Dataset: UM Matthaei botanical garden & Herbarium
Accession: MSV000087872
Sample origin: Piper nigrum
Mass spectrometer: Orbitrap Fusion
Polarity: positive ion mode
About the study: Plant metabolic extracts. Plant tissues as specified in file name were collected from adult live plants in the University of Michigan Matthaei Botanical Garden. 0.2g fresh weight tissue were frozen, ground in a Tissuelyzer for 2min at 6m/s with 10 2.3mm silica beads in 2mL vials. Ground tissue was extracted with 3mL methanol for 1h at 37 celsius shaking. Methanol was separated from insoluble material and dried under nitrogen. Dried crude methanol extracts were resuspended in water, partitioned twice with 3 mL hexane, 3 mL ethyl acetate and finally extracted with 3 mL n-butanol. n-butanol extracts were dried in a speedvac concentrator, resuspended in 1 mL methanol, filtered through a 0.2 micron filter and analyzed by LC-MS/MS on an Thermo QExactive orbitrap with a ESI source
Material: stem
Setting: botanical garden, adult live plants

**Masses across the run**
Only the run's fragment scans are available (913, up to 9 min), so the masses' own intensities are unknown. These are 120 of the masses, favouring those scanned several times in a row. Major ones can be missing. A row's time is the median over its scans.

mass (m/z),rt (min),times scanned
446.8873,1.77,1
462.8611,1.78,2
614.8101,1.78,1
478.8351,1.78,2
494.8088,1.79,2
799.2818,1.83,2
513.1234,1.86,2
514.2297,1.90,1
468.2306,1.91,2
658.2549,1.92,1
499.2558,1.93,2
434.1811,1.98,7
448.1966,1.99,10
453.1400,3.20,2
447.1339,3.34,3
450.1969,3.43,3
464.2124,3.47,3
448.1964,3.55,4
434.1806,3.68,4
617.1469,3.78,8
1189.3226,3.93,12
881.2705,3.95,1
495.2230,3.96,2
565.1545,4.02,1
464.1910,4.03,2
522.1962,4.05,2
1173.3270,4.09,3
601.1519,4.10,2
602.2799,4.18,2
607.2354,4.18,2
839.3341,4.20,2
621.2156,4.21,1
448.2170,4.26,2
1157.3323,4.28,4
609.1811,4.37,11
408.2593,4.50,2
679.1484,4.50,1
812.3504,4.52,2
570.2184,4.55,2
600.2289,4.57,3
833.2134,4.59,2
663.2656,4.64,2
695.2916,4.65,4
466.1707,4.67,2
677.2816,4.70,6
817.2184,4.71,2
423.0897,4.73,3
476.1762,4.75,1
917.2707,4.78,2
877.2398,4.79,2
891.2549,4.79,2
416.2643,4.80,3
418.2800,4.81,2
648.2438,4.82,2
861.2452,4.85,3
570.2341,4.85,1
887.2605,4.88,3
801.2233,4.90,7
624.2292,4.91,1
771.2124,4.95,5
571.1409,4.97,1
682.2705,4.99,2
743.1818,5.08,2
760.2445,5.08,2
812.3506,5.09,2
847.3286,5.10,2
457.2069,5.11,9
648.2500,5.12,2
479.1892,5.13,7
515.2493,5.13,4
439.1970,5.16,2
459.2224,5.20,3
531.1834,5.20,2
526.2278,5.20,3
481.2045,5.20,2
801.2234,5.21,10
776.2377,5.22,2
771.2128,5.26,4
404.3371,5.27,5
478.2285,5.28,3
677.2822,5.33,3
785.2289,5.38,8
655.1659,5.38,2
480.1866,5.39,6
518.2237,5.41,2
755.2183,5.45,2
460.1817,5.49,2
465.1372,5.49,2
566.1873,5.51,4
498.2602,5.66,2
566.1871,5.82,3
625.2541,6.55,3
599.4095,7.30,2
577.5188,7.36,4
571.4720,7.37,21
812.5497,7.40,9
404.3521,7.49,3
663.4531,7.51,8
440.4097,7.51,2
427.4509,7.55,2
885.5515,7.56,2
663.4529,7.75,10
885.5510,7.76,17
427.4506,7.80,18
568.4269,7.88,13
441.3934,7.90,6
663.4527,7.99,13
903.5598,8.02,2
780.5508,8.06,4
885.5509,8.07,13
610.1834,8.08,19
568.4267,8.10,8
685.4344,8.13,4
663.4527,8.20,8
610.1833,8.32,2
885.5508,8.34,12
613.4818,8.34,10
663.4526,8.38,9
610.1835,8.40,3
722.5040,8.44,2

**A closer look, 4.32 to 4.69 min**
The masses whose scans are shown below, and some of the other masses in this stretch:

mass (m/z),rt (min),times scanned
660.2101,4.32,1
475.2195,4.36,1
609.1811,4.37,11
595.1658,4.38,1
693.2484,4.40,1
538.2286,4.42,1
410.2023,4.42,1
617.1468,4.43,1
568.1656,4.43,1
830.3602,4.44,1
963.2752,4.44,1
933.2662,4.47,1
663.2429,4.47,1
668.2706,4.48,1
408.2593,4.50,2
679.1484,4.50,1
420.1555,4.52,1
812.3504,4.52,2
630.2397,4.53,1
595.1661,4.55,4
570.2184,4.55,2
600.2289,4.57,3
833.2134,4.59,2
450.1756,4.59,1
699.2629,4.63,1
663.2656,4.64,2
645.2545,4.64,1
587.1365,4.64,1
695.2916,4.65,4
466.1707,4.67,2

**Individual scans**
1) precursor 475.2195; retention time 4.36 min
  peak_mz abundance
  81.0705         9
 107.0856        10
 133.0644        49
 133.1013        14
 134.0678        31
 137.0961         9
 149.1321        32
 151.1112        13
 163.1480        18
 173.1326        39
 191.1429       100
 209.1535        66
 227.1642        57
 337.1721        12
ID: Ion C22H35O11+, likely [M+H]+ of C22H34O11; structure open.
Fragment ions:
- 81.0705 C6H9+
- 107.0856 C8H11+
- 133.0644 C9H9O+
- 133.1013 C10H13+
- 137.0961 C9H13O+
- 149.1321 C11H17+
- 151.1112 C10H15O+
- 163.1480 C12H19+
- 173.1326 C13H17+
- 191.1429 C13H19O+
- 209.1535 C13H21O2+
- 227.1642 C13H23O3+

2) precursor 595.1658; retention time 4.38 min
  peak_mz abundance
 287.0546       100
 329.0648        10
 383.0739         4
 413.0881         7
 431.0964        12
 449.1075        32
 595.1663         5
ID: The ion is C27H31O15+.
Fragment ions:
- 287.0546 C15H11O6+
- 329.0648 C17H13O7+
- 413.0881 C21H17O9+
- 431.0964 C21H19O10+
- 449.1075 C21H21O11+
- 595.1663 precursor

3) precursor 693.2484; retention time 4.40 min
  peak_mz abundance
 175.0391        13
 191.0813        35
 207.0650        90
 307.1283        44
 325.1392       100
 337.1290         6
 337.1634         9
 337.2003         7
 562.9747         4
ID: Tentative composition C32H41N2O15+.
Fragment ions:
- 175.0391 C10H7O3+
- 191.0813 C10H11N2O2+
- 207.0650 C11H11O4+
- 307.1283 C15H19N2O5+
- 325.1392 C15H21N2O6+
- 337.1290 C17H21O7+
- 337.1634 C18H25O6+
- 337.2003 C19H29O5+

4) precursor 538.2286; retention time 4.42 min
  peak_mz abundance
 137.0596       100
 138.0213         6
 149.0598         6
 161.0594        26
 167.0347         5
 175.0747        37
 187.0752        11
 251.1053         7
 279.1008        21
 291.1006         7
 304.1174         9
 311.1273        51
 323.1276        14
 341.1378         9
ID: Formula C26H32O11, ion [M+NH4]+. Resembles Dehydrodiconiferyl alcohol 4-O-beta-D-glucopyranoside (COc1cc(C2Oc3c(OC)cc(C=CCO)cc3C2CO)ccc1OC1OC(CO)C(O)C(O)C1O) but not peak for peak; possibly an isomer.
Fragment ions:
- 137.0596 C8H9O2+
- 149.0598 C9H9O2+
- 161.0594 C10H9O2+
- 175.0747 C11H11O2+
- 187.0752 C12H11O2+
- 279.1008 C18H15O3+
- 291.1006 C19H15O3+
- 311.1273 C19H19O4+
- 341.1378 C20H21O5+

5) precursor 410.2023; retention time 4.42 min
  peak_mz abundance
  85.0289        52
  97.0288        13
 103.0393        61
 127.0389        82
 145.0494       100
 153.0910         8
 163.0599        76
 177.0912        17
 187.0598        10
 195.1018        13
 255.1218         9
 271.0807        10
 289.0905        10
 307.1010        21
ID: Ion C17H32NO10+, likely [M+NH4]+ of C17H28O10; structure open. Class: Saccharolipids.
Fragment ions:
- 85.0289 C4H5O2+
- 97.0288 C5H5O2+
- 103.0393 C4H7O3+
- 127.0389 C6H7O3+
- 145.0494 C6H9O4+
- 153.0910 C9H13O2+
- 163.0599 C6H11O5+
- 177.0912 C11H13O2+
- 187.0598 C8H11O5+
- 195.1018 C11H15O3+
- 307.1010 C12H19O9+
Possible structures for C17H28O10 [M+NH4]+ (probability):
- 0.17 C=C(C)CCOC1OC(COC(=O)CC(C)(O)CC(=O)O)C(O)C(O)C1O (in silico)
- 0.83 none of these

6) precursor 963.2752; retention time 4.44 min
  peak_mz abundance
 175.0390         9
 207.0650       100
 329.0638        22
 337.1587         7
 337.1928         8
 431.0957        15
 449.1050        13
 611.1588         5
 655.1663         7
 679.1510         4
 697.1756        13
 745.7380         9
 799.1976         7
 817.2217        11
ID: [M+H]+ of C44H50O24; a weak lead is 4'-O-beta-glucosyl-7-O-(6-O-sinapoylglucosyl)isovitexin, COc1cc(C=CC(=O)OCC2OC(Oc3cc4oc(-c5ccc(OC6OC(CO)C(O)C(O)C6O)cc5)cc(=O)c4c(O)c3C3OC(CO)C(O)C(O)C3O)C(O)C(O)C2O)cc(OC)c1O or something close to it.
Fragment ions:
- 175.0390 C10H7O3+
- 207.0650 C11H11O4+
- 337.1587 C25H21O+
- 431.0957 C21H19O10+
- 611.1588 C27H31O16+
- 655.1663 C32H31O15+
- 679.1510 C30H31O18+
- 697.1756 C34H33O16+
- 799.1976 C34H39O22+
- 817.2217 C38H41O20+
Possible structures for C44H50O24 [M+H]+ (probability):
- 0.34 4'-O-beta-glucosyl-7-O-(6-O-sinapoylglucosyl)isovitexin, COc1cc(C=CC(=O)OCC2OC(Oc3cc4oc(-c5ccc(OC6OC(CO)C(O)C(O)C6O)cc5)cc(=O)c4c(O)c3C3OC(CO)C(O)C(O)C3O)C(O)C(O)C2O)cc(OC)c1O
- 0.04 COc1cc(C=CC(=O)OCC2OC(Oc3c(-c4ccc(O)c(O)c4)oc4cc(OC5OC(C)C(O)C(O)C5O)cc(O)c4c3=O)C(OC3OC(C)C(O)C(O)C3O)C(O)C2O)cc(OC)c1O
- 0.62 none of these

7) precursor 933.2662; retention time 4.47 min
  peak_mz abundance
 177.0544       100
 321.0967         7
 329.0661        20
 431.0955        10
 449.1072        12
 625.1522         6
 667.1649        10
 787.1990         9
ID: The ion is C43H49O23+.
Fragment ions:
- 177.0544 C10H9O3+
- 321.0967 C16H17O7+
- 329.0661 C17H13O7+
- 431.0955 C21H19O10+
- 449.1072 C21H21O11+
- 667.1649 C33H31O15+

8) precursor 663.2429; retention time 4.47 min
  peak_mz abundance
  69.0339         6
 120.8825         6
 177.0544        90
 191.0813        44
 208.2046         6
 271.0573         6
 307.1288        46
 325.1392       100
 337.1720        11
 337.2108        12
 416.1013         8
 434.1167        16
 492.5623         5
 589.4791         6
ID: Ion C31H39N2O14+, likely [M+H]+ of C31H38N2O14; structure open.
Fragment ions:
- 69.0339 C4H5O+
- 177.0544 C10H9O3+
- 191.0813 C10H11N2O2+
- 271.0573 C10H11N2O7+
- 307.1288 C15H19N2O5+
- 325.1392 C15H21N2O6+
- 337.1720 C24H21N2+
- 337.2108 C18H29N2O4+
- 434.1167 C16H22N2O12+•

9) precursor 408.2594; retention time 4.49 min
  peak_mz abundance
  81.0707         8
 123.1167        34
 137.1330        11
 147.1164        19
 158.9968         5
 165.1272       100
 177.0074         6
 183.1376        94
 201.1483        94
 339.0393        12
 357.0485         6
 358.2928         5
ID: Ion C19H38NO8+, likely [M+NH4]+ of C19H34O8; structure open.
Fragment ions:
- 81.0707 C6H9+
- 123.1167 C9H15+
- 137.1330 C10H17+
- 147.1164 C11H15+
- 165.1272 C11H17O+
- 183.1376 C11H19O2+
- 201.1483 C11H21O3+

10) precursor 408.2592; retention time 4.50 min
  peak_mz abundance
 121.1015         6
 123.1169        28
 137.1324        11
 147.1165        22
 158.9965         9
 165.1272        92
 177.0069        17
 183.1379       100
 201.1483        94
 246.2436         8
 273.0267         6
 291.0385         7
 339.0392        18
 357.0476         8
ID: Ion C19H38NO8+, likely [M+NH4]+ of C19H34O8; structure open.
Fragment ions:
- 121.1015 C9H13+
- 123.1169 C9H15+
- 137.1324 C10H17+
- 147.1165 C11H15+
- 165.1272 C11H17O+
- 183.1379 C11H19O2+
- 201.1483 C11H21O3+
- 246.2436 C14H32NO2+

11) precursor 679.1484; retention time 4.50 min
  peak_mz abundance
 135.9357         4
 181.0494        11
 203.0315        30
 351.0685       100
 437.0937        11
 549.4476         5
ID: Tentative composition C28H32NaO18+.
Fragment ions:
- 181.0494 C9H9O4+
- 203.0315 C9H8NaO4+
- 351.0685 C14H16NaO9+
- 437.0937 C16H21O14+

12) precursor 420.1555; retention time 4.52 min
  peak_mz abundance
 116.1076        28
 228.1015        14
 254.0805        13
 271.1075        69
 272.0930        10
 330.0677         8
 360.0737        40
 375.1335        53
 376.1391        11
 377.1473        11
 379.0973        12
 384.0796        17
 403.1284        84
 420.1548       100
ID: Tentative composition C23H22N3O5+.
Fragment ions:
- 228.1015 C14H14NO2+
- 254.0805 C15H12NO3+
- 271.1075 C15H15N2O3+
- 272.0930 C15H14NO4+
- 360.0737 C20H12N2O5+•
- 375.1335 C22H19N2O4+ loss of CH3NO
- 403.1284 C23H19N2O5+ loss of NH3
- 420.1548 precursor

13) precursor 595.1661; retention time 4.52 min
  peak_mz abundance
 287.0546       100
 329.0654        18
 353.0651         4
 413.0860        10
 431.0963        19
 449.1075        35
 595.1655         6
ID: The ion is C27H31O15+.
Fragment ions:
- 287.0546 C15H11O6+
- 329.0654 C17H13O7+
- 353.0651 C19H13O7+
- 413.0860 C21H17O9+
- 431.0963 C21H19O10+
- 449.1075 C21H21O11+
- 595.1655 precursor

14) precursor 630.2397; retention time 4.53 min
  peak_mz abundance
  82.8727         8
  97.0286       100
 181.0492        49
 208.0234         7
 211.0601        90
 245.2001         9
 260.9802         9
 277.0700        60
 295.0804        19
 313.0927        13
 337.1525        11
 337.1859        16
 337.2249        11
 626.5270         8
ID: Ion C28H40NO15+, likely [M+NH4]+ of C28H36O15; structure open.
Fragment ions:
- 97.0286 C5H5O2+
- 181.0492 C9H9O4+
- 208.0234 C9H6NO5+
- 211.0601 C10H11O5+
- 277.0700 C14H13O6+
- 295.0804 C14H15O7+
- 313.0927 C14H17O8+
- 337.1525 C17H23NO6+•
- 337.1859 C15H29O8+
- 337.2249 C19H31NO4+•
Possible structures for C28H36O15 [M+NH4]+ (probability):
- 0.24 COc1cc(C(=O)OCC2(O)COC(OC3C(OCCc4ccc(O)cc4)OC(CO)C(O)C3O)C2O)cc(OC)c1O
- 0.19 Eryciboside h, COc1cc(C(=O)OCC2(O)COC(OCC3OC(OCCc4ccc(O)cc4)C(O)C(O)C3O)C2O)cc(OC)c1O
- 0.57 none of these

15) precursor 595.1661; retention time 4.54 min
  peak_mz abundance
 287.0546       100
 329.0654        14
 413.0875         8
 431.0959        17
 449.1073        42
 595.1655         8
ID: The ion is C27H31O15+.
Fragment ions:
- 287.0546 C15H11O6+
- 329.0654 C17H13O7+
- 413.0875 C21H17O9+
- 431.0959 C21H19O10+
- 449.1073 C21H21O11+
- 595.1655 precursor

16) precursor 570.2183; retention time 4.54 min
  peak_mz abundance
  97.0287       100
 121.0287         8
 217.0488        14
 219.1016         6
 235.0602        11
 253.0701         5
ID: [M+NH4]+ of C26H32O13; a weak lead is O=C(OCC1(O)COC(OC2C(Oc3ccc(CCO)cc3)OC(CO)C(O)C2O)C1O)c1ccc(O)cc1 or something close to it.
Fragment ions:
- 97.0287 C5H5O2+
- 121.0287 C7H5O2+
- 217.0488 C12H9O4+
- 219.1016 C13H15O3+
- 235.0602 C12H11O5+
- 253.0701 C12H13O6+

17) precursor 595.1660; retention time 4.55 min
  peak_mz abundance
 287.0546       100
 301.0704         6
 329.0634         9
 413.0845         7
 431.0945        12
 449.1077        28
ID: The ion is C27H31O15+.
Fragment ions:
- 287.0546 C15H11O6+
- 301.0704 C16H13O6+
- 449.1077 C21H21O11+

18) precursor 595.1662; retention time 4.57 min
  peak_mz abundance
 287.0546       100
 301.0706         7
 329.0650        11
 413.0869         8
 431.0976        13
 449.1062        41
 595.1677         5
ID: The ion is C27H31O15+.
Fragment ions:
- 287.0546 C15H11O6+
- 301.0706 C16H13O6+
- 329.0650 C17H13O7+
- 413.0869 C21H17O9+
- 431.0976 C21H19O10+
- 449.1062 C21H21O11+
- 595.1677 precursor

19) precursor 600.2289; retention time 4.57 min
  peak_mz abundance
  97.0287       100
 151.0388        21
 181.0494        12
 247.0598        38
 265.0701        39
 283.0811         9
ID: [M+NH4]+ of C27H34O14; a weak lead is COc1cc(C(=O)OCC2(O)COC(OC3C(OCCc4ccc(O)cc4)OC(CO)C(O)C3O)C2O)ccc1O or something close to it.
Fragment ions:
- 97.0287 C5H5O2+
- 151.0388 C8H7O3+
- 181.0494 C9H9O4+
- 247.0598 C13H11O5+
- 265.0701 C13H13O6+
- 283.0811 C13H15O7+
Possible structures for C27H34O14 [M+NH4]+ (probability):
- 0.34 COc1cc(C(=O)OCC2(O)COC(OC3C(OCCc4ccc(O)cc4)OC(CO)C(O)C3O)C2O)ccc1O
- 0.06 COc1cc(C(=O)OCC2(O)COC(OCC3OC(OCCc4ccc(O)cc4)C(O)C(O)C3O)C2O)ccc1O (in silico)
- 0.60 none of these

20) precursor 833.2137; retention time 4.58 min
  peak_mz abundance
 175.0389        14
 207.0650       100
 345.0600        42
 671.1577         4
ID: Tentative composition C38H41O21+.
Fragment ions:
- 175.0389 C10H7O3+
- 207.0650 C11H11O4+
- 345.0600 C17H13O8+

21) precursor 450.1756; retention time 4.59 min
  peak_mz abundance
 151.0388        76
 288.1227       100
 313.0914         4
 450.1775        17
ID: Tentative composition C22H28NO9+.
Fragment ions:
- 151.0388 C8H7O3+
- 288.1227 C16H18NO4+
- 313.0914 C14H17O8+
- 450.1775 precursor
Possible structures for C22H27NO9 [M+H]+ (probability):
- 0.12 COc1ccc(CNC(=O)c2ccc(OC)cc2OC2OC(CO)C(O)C(O)C2O)cc1
- 0.10 COc1ccc(CNC(=O)c2c(OC)cccc2OC2OC(CO)C(O)C(O)C2O)cc1
- 0.78 none of these

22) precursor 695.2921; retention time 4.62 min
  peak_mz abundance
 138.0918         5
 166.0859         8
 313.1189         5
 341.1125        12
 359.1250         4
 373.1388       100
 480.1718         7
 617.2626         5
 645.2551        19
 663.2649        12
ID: Ion C35H43N4O11+, likely [M+H]+ of C35H42N4O11; structure open.
Fragment ions:
- 138.0918 C8H12NO+
- 166.0859 C9H12NO2+
- 313.1189 C17H17N2O4+
- 341.1125 C18H17N2O5+
- 359.1250 C18H19N2O6+
- 373.1388 C19H21N2O6+
- 617.2626 C33H37N4O8+ loss of C2H6O3
- 645.2551 C34H37N4O9+
- 663.2649 C34H39N4O10+ loss of CH4O

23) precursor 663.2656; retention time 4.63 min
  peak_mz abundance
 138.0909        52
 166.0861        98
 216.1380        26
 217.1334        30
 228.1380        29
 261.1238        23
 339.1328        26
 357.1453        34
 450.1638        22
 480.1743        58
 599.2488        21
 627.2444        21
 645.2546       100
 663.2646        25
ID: Ion C34H39N4O10+, likely [M+H]+ of C34H38N4O10; structure open. Class: Tetrapyrroles and derivatives.
Fragment ions:
- 138.0909 C8H12NO+
- 166.0861 C9H12NO2+
- 216.1380 C14H18NO+
- 217.1334 C13H17N2O+
- 228.1380 C15H18NO+
- 261.1238 C14H17N2O3+
- 339.1328 C19H19N2O4+
- 357.1453 C19H21N2O5+
- 480.1743 C22H28N2O10+•
- 599.2488 C33H35N4O7+ loss of CH2O2 + H2O
- 627.2444 C34H35N4O8+ loss of 2 H2O
- 645.2546 C34H37N4O9+ loss of H2O
- 663.2646 precursor

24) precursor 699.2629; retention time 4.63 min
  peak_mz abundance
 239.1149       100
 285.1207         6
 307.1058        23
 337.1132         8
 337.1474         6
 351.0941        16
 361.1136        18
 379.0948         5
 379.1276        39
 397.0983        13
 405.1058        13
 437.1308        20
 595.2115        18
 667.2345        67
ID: Tentative composition C36H43O14+. A better scan would help confirm this.

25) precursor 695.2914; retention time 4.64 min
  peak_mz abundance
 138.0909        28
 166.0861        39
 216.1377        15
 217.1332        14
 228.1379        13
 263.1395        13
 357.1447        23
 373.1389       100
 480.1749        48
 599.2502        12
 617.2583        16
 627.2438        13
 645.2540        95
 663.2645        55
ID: Ion C35H43N4O11+, likely [M+H]+ of C35H42N4O11; structure open.
Fragment ions:
- 138.0909 C8H12NO+
- 166.0861 C9H12NO2+
- 216.1377 C14H18NO+
- 217.1332 C13H17N2O+
- 228.1379 C15H18NO+
- 263.1395 C14H19N2O3+
- 357.1447 C19H21N2O5+
- 373.1389 C19H21N2O6+
- 627.2438 C34H35N4O8+
- 645.2540 C34H37N4O9+
- 663.2645 C34H39N4O10+ loss of CH4O

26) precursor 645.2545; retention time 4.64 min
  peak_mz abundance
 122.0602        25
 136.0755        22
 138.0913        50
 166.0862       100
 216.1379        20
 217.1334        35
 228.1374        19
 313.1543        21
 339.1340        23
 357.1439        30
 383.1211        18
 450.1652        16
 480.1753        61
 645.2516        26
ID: Elutes with scan 23, and the two masses fit one molecule, C34H38N4O10, as [M+H]+ there and [M+H-H2O]+ here. So this ion is probably C34H37N4O9+.
Fragment ions:
- 122.0602 C7H8NO+
- 136.0755 C8H10NO+
- 138.0913 C8H12NO+
- 166.0862 C9H12NO2+
- 216.1379 C14H18NO+
- 217.1334 C13H17N2O+
- 313.1543 C18H21N2O3+
- 339.1340 C19H19N2O4+
- 357.1439 C19H21N2O5+
- 383.1211 C15H19N4O8+
- 450.1652 C24H24N3O6+
- 480.1753 C25H26N3O7+
- 645.2516 precursor

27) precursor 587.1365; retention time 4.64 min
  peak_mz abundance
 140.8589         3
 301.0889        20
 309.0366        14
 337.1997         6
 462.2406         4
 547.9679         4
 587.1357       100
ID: The ion is C26H28NaO14+.
Fragment ions:
- 301.0889 C11H18NaO8+
- 309.0366 C15H10NaO6+
- 587.1357 precursor

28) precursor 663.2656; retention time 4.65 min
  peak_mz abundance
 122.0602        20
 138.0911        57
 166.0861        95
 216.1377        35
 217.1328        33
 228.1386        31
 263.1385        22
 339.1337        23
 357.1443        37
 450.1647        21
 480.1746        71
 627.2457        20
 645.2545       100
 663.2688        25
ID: Ion C34H39N4O10+, likely [M+H]+ of C34H38N4O10; structure open. Class: Tetrapyrroles and derivatives.
Fragment ions:
- 122.0602 C7H8NO+
- 138.0911 C8H12NO+
- 166.0861 C9H12NO2+
- 216.1377 C14H18NO+
- 217.1328 C13H17N2O+
- 228.1386 C15H18NO+
- 263.1385 C14H19N2O3+
- 339.1337 C19H19N2O4+
- 357.1443 C19H21N2O5+
- 450.1647 C24H24N3O6+
- 627.2457 C34H35N4O8+ loss of 2 H2O
- 645.2545 C34H37N4O9+ loss of H2O
- 663.2688 precursor

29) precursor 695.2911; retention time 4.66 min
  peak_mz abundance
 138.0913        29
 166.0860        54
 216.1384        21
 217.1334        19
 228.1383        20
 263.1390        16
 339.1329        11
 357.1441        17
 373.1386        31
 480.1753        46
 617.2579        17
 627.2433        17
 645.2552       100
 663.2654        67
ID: Ion C35H43N4O11+, likely [M+H]+ of C35H42N4O11; structure open. A better scan would help confirm this.
Fragment ions:
- 138.0913 C8H12NO+
- 166.0860 C9H12NO2+
- 216.1384 C14H18NO+
- 217.1334 C13H17N2O+
- 228.1383 C15H18NO+
- 263.1390 C14H19N2O3+
- 339.1329 C19H19N2O4+
- 357.1441 C19H21N2O5+
- 373.1386 C19H21N2O6+
- 480.1753 C25H26N3O7+
- 617.2579 C30H39N3O11+•
- 645.2552 C34H37N4O9+
- 663.2654 C34H39N4O10+ loss of CH4O

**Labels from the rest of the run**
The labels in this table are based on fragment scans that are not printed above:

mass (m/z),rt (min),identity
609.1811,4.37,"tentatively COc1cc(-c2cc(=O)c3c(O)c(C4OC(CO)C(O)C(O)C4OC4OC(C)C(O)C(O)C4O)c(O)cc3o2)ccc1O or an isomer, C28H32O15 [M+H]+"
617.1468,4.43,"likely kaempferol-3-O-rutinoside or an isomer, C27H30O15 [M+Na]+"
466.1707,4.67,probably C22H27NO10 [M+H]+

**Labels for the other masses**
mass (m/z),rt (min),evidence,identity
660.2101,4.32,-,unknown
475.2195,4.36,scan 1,probably C22H34O11 [M+H]+
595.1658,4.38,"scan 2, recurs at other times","C27H31O15+ (perhaps background, or a peak's tail)"
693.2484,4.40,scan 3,tentatively C32H41N2O15+
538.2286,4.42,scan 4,"tentatively Dehydrodiconiferyl alcohol 4-O-beta-D-glucopyranoside or an isomer, C26H32O11 [M+NH4]+"
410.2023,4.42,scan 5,probably C17H28O10 [M+NH4]+
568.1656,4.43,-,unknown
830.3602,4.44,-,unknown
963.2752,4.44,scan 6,"tentatively 4'-O-beta-glucosyl-7-O-(6-O-sinapoylglucosyl)isovitexin or an isomer, C44H50O24 [M+H]+"
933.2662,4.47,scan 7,C43H49O23+
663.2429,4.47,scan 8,probably C31H38N2O14 [M+H]+
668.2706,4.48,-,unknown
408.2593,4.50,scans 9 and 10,probably C19H34O8 [M+NH4]+
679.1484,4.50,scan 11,tentatively C28H32NaO18+
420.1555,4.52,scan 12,tentatively C23H22N3O5+
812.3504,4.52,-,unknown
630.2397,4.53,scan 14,probably C28H36O15 [M+NH4]+
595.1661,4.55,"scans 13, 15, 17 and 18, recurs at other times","C27H31O15+ (perhaps background, or a peak's tail)"
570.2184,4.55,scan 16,"tentatively O=C(OCC1(O)COC(OC2C(Oc3ccc(CCO)cc3)OC(CO)C(O)C2O)C1O)c1ccc(O)cc1 or an isomer, C26H32O13 [M+NH4]+"
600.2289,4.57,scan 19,"tentatively COc1cc(C(=O)OCC2(O)COC(OC3C(OCCc4ccc(O)cc4)OC(CO)C(O)C3O)C2O)ccc1O or an isomer, C27H34O14 [M+NH4]+"
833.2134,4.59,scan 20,tentatively C38H41O21+
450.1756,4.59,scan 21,tentatively C22H28NO9+
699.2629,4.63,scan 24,tentatively C36H43O14+
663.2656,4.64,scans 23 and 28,probably C34H38N4O10 [M+H]+
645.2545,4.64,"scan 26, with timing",probably [M+H-H2O]+ of the molecule that gives 663.2656 (C34H38N4O10)
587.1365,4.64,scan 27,C26H28NaO14+
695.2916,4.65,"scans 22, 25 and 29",probably C35H42N4O11 [M+H]+

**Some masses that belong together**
- At 4.64 min, 2 masses probably come from one molecule, C34H38N4O10: 663.2656 [M+H]+ and 645.2545 [M+H-H2O]+.